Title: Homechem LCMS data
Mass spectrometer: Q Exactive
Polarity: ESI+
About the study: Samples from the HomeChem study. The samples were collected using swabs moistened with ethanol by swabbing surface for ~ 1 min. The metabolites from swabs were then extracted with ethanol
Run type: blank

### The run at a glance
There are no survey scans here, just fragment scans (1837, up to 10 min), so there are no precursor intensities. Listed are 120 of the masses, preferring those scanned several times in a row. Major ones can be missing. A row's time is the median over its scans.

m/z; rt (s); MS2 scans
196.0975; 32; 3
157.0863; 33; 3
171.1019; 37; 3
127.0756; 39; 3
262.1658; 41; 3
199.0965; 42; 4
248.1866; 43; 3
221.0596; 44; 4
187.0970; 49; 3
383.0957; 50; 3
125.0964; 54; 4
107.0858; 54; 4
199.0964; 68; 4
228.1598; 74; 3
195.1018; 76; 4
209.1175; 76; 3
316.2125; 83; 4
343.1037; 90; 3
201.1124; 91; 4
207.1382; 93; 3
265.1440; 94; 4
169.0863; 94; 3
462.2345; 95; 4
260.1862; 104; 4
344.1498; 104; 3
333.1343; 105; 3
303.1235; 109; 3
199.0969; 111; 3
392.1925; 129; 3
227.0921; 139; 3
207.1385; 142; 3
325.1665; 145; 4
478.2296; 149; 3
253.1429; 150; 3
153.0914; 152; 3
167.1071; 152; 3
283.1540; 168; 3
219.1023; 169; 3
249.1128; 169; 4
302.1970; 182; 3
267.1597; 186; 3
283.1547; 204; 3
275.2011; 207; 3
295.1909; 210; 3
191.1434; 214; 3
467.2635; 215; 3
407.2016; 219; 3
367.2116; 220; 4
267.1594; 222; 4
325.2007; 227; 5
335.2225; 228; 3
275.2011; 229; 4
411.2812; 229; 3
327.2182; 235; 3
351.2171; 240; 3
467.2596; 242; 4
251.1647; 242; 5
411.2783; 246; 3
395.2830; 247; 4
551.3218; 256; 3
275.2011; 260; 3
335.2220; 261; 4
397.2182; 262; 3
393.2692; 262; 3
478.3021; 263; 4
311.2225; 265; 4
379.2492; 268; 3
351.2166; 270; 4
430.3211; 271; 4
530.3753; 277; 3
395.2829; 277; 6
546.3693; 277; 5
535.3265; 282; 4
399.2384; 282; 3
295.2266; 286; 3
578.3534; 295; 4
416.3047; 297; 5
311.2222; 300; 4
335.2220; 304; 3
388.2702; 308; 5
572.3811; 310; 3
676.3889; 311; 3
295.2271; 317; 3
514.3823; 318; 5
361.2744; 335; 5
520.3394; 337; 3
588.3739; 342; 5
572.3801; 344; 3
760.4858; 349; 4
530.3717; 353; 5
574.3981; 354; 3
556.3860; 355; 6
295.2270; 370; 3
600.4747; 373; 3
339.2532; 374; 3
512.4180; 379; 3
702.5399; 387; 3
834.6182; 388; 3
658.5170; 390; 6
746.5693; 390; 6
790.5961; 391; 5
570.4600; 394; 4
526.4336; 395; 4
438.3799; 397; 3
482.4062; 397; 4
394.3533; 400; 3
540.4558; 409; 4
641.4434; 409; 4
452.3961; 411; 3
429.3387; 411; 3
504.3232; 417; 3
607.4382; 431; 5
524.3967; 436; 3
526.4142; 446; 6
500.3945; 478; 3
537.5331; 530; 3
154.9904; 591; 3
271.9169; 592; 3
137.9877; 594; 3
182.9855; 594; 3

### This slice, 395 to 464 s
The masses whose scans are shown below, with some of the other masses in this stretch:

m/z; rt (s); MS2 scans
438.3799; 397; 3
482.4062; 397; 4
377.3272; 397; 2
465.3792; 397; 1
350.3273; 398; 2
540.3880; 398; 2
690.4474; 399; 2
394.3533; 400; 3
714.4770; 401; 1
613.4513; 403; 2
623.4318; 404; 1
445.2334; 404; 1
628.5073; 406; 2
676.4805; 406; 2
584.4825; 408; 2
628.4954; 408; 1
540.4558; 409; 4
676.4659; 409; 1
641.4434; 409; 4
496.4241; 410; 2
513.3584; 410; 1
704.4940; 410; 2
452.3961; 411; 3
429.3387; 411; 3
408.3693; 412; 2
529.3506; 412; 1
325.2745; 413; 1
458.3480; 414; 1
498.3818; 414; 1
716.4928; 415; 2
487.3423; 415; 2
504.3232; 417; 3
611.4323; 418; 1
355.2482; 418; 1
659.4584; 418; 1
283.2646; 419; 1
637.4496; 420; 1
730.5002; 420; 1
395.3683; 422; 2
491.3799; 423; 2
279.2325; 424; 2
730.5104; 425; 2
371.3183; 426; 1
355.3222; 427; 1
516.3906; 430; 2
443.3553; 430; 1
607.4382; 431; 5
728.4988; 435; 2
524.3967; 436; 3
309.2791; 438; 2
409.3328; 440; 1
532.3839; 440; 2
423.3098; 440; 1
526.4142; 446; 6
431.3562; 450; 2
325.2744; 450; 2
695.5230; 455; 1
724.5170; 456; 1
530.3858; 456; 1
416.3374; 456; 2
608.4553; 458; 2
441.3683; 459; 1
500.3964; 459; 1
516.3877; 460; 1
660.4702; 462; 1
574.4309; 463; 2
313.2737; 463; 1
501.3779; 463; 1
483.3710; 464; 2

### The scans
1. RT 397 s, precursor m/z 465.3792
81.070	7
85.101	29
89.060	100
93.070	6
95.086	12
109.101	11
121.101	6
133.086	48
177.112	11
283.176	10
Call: Assigned product ions: 283.176 C12H27O7+, 109.101 C8H13+, 95.086 C7H11+, 93.070 C7H9+, 85.101 C6H13+, 81.070 C6H9+. Ion C25H53O7+, likely [M+H]+ of C25H52O7; structure open. Likely class: Organooxygen compounds.
Possible structures for C25H52O7 [M+H]+ (probability): CCCCCCCCCCOCC(C)OCC(C)OCC(C)OCCOCCOCCO (in silico) 0.09 | CCCCCCCCCCOCCOCCOCCOCCOCCOCCOC(C)C 0.08 | CCCCCCCCCCCCCOCCOCCOCCOCCOCCOCCO 0.07 | CCCCCCCCCCCOCC(C)OCC(C)OCCOCCOCCOCCO (in silico) 0.03 | other 0.73

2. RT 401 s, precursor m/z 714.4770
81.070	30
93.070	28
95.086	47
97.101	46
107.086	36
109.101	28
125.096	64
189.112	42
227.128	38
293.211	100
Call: Peaks explained: 293.211 C18H29O3+, 95.086 C7H11+. Ion C38H68NO11+, likely [M+NH4]+ of C38H64O11; structure open.

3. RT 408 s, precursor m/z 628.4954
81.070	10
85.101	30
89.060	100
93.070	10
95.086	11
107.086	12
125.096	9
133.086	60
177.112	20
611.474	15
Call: Low-mass fragments fit 107.086 C8H11+, 95.086 C7H11+, 89.060 C4H9O2+, 85.101 C6H13+, 81.070 C6H9+.

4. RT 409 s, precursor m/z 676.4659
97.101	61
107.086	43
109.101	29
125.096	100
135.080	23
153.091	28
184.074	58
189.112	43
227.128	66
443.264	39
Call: Formula candidates: C35H66NO11+, score 0.39. Low-mass fragments fit 109.101 C8H13+, 107.086 C8H11+, 97.101 C7H13+.

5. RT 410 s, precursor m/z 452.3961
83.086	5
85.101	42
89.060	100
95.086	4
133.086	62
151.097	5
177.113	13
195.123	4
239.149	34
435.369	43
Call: Assigned product ions: 435.369 C24H51O6+, 85.101 C6H13+. [M+NH4]+ of C24H50O6; probably CCCCCCCCCCCCCCOCCOCCOCCOCCOCCO or a near isomer. Likely class: Organooxygen compounds.

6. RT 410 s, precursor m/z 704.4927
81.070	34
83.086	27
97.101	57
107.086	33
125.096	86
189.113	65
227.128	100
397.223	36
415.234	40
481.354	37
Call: Ion C37H70NO11+, likely [M+NH4]+ of C37H66O11; structure open. A better scan would help confirm this.

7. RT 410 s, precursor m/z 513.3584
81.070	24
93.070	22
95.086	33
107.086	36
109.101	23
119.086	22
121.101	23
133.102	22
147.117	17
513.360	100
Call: Assigned ions: 107.086 C8H11+, 95.086 C7H11+. Precursor ion composition C32H49O5+; no structure assigned.

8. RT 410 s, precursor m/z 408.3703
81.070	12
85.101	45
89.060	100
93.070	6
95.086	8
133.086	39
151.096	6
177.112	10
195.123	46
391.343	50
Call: Assigned product ions: 391.343 C22H47O5+, 195.123 C8H19O5+. Tentatively 2-[2-[2-(2-tetradecoxyethoxy)ethoxy]ethoxy]ethanol, CCCCCCCCCCCCCCOCCOCCOCCOCCO or a related isomer (C22H46O5, [M+NH4]+). Likely class: Organooxygen compounds.

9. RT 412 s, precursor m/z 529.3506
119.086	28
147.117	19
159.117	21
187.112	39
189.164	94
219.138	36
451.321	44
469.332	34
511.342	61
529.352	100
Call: Tentative composition C30H50NaO6+. A better scan would help confirm this.

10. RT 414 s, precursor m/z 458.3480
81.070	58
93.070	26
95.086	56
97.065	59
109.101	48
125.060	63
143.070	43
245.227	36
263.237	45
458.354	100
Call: Formula candidates: C25H48NO6+, score 0.84. Under C25H48NO6+: fragments: 263.237 C18H31O+, 125.060 C7H9O2+, 109.101 C8H13+, 97.065 C6H9O+, 95.086 C7H11+, 81.070 C6H9+.

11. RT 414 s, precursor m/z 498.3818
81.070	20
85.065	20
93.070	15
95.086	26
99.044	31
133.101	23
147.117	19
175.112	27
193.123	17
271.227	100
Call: Formula candidates: C28H52NO6+, score 0.46. Low-mass fragments fit 95.086 C7H11+, 93.070 C7H9+, 81.070 C6H9+.

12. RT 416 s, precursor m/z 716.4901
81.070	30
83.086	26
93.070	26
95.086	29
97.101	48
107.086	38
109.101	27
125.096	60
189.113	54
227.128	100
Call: Formula candidates: C45H66NO6+, score 0.30. Low-mass fragments fit 109.101 C8H13+, 107.086 C8H11+, 97.101 C7H13+, 95.086 C7H11+, 81.070 C6H9+.

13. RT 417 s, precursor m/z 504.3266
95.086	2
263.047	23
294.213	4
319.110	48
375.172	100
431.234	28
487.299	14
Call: Assigned product ions: 375.172 C21H28O4P+, 319.110 C17H20O4P+. [M+NH4]+ of C29H43O4P; best candidate, uncertain: CC(C)(C)c1cc2c(c(C(C)(C)C)c1)OP(=O)(O)Oc1c(cc(C(C)(C)C)cc1C(C)(C)C)C2.
Possible structures for C29H43O4P [M+NH4]+ (probability): CC(C)(C)c1cc2c(c(C(C)(C)C)c1)OP(=O)(O)Oc1c(cc(C(C)(C)C)cc1C(C)(C)C)C2 0.63 | other 0.37

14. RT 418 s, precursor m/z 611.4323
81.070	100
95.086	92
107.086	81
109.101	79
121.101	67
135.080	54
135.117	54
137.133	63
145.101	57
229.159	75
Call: Tentative composition C38H59O6+. A better scan would help confirm this.

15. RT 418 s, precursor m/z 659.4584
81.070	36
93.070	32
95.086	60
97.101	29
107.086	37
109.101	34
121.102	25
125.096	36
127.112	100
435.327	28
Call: Low-mass fragments fit 127.112 C8H15O+, 109.101 C8H13+, 107.086 C8H11+, 95.086 C7H11+, 81.070 C6H9+.

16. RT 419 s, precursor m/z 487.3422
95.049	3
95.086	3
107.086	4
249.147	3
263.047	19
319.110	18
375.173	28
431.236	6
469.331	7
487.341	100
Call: Neutral losses: H2O to 469.331. Low-mass fragments fit 107.086 C8H11+, 95.086 C7H11+, 95.049 C6H7O+.

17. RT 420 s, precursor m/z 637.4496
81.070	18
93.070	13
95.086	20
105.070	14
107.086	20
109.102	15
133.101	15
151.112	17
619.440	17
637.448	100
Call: Fragment formulas: 107.086 C8H11+, 95.086 C7H11+, 81.070 C6H9+. Tentative composition C40H61O6+.

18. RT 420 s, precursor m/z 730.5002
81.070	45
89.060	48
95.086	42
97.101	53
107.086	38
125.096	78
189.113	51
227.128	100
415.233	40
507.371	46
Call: Formula candidates: C39H73NO9P+, score 0.14. Low-mass fragments fit 107.086 C8H11+, 97.101 C7H13+, 95.086 C7H11+, 89.060 C4H9O2+, 81.070 C6H9+.

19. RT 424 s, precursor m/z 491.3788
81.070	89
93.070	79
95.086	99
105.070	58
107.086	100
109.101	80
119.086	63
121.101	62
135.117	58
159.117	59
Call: Formula candidates: C27H55O5S+, score 0.18. Low-mass fragments fit 109.101 C8H13+, 107.086 C8H11+, 95.086 C7H11+, 93.070 C7H9+, 81.070 C6H9+.

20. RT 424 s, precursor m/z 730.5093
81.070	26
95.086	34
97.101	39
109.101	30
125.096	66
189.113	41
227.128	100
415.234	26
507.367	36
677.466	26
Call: Tentative composition C39H72NO11+.

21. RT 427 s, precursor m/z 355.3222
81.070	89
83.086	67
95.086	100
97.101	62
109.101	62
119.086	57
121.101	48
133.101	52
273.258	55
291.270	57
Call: Composition C22H43O3+; not identified further.

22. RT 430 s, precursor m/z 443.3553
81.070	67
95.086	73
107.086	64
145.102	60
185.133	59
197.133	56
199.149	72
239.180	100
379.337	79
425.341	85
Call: Fragment formulas: 425.341 C29H45O2+, 379.337 C28H43+, 239.180 C18H23+, 95.086 C7H11+. Composition C29H47O3+; not identified further. Likely class: Steroids and steroid derivatives.

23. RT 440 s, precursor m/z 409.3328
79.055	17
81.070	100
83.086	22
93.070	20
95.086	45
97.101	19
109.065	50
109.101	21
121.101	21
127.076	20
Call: Assigned product ions: 109.065 C7H9O+, 81.070 C6H9+. Formula C25H44O4 ([M+H]+), rings plus double bonds: 4. No structure assigned.

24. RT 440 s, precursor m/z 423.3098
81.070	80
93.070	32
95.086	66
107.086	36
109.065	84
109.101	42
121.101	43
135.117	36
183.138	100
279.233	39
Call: Assigned product ions: 183.138 C11H19O2+, 109.065 C7H9O+. Level 4: C25H42O5 | [M+H]+.

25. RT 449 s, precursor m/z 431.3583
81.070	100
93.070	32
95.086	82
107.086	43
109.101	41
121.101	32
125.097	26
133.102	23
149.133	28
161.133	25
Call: Low-mass fragments fit 109.101 C8H13+, 107.086 C8H11+, 95.086 C7H11+, 93.070 C7H9+, 81.070 C6H9+.

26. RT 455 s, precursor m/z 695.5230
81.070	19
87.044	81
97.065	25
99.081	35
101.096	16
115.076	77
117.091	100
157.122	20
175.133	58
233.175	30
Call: Formula candidates: C37H76O9P+, score 0.45; C39H71N2O8+, score 0.17. Low-mass fragments fit 117.091 C6H13O2+, 115.076 C6H11O2+, 97.065 C6H9O+, 87.044 C4H7O2+, 81.070 C6H9+.

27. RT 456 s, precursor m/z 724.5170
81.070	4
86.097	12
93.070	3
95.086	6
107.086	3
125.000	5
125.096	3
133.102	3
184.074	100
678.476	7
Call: Formula candidates: C44H70NO7+, score 0.47. Low-mass fragments fit 95.086 C7H11+, 86.097 C5H12N+.

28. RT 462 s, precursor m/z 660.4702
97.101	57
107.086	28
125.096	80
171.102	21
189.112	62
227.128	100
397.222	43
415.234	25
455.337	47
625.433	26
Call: Fragment formulas: 625.433 C35H61O9+, 455.337 C26H47O6+, 227.128 C12H19O4+, 189.112 C9H17O4+, 107.086 C8H11+, 97.101 C7H13+. Ion C35H66NO10+, likely [M+NH4]+ of C35H62O10; structure open.

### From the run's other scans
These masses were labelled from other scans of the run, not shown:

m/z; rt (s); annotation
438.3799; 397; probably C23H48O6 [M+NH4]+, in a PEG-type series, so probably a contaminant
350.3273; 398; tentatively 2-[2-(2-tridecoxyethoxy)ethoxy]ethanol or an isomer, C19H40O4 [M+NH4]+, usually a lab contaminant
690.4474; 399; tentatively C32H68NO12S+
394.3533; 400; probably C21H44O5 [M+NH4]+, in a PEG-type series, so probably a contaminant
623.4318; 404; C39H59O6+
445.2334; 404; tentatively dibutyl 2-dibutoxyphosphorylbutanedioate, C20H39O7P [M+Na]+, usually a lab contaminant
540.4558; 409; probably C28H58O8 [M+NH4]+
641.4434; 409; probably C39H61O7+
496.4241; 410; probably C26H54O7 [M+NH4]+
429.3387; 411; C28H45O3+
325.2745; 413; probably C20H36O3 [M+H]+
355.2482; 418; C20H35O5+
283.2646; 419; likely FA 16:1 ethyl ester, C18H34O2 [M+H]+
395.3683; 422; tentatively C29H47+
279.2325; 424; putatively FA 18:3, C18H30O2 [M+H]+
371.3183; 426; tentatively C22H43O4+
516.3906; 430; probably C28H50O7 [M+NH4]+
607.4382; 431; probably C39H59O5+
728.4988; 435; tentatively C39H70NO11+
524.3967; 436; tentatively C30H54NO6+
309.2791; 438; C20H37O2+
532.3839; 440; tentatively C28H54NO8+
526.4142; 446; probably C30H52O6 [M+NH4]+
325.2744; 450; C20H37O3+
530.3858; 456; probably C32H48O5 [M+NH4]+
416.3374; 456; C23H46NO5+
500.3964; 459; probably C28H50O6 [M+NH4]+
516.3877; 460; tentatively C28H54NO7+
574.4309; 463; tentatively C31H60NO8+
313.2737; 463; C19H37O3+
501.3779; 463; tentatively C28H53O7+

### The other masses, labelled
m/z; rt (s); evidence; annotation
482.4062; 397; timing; probably [M+NH4]+ of the molecule that gives 465.3792 (C25H52O7)
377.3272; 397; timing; probably [M+H]+ of the molecule that gives 394.3533 (C21H44O5), in a PEG-type series, so probably a contaminant
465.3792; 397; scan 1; probably C25H52O7 [M+H]+
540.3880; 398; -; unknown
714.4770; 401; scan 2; probably C38H64O11 [M+NH4]+
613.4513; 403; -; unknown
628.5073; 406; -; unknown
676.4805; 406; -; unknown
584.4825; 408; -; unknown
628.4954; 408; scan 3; unknown
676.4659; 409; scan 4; unknown
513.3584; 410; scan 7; C32H49O5+
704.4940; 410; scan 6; probably C37H66O11 [M+NH4]+
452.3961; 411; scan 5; likely CCCCCCCCCCCCCCOCCOCCOCCOCCOCCO or an isomer, C24H50O6 [M+NH4]+, usually a lab contaminant
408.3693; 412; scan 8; tentatively 2-[2-[2-(2-tetradecoxyethoxy)ethoxy]ethoxy]ethanol or an isomer, C22H46O5 [M+NH4]+, usually a lab contaminant
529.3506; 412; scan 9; tentatively C30H50NaO6+
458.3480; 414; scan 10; unknown
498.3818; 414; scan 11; unknown
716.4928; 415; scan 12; unknown
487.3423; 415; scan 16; unknown
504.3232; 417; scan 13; tentatively CC(C)(C)c1cc2c(c(C(C)(C)C)c1)OP(=O)(O)Oc1c(cc(C(C)(C)C)cc1C(C)(C)C)C2, C29H43O4P [M+NH4]+, usually a lab contaminant
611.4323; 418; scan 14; tentatively C38H59O6+
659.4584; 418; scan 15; unknown
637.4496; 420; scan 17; tentatively C40H61O6+
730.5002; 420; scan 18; unknown
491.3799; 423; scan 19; unknown
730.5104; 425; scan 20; tentatively C39H72NO11+
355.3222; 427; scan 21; C22H43O3+
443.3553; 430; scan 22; C29H47O3+
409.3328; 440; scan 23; probably C25H44O4 [M+H]+
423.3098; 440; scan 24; probably C25H42O5 [M+H]+
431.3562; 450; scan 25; unknown
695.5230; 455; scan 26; unknown
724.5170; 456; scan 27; unknown
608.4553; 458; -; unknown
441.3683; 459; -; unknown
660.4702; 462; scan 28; probably C35H62O10 [M+NH4]+
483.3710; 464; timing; probably [M+H]+ of the molecule that gives 500.3964 (C28H50O6)

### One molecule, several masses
- At 397 s, 2 masses probably come from one molecule, C25H52O7: 465.3792 [M+H]+ and 482.4062 [M+NH4]+.
- At 400 s, 2 masses probably come from one molecule, C21H44O5, in a PEG-type series, so probably a contaminant: 394.3533 [M+NH4]+ and 377.3272 [M+H]+.
- At 459 s, 2 masses probably come from one molecule, C28H50O6: 500.3964 [M+NH4]+ and 483.3710 [M+H]+.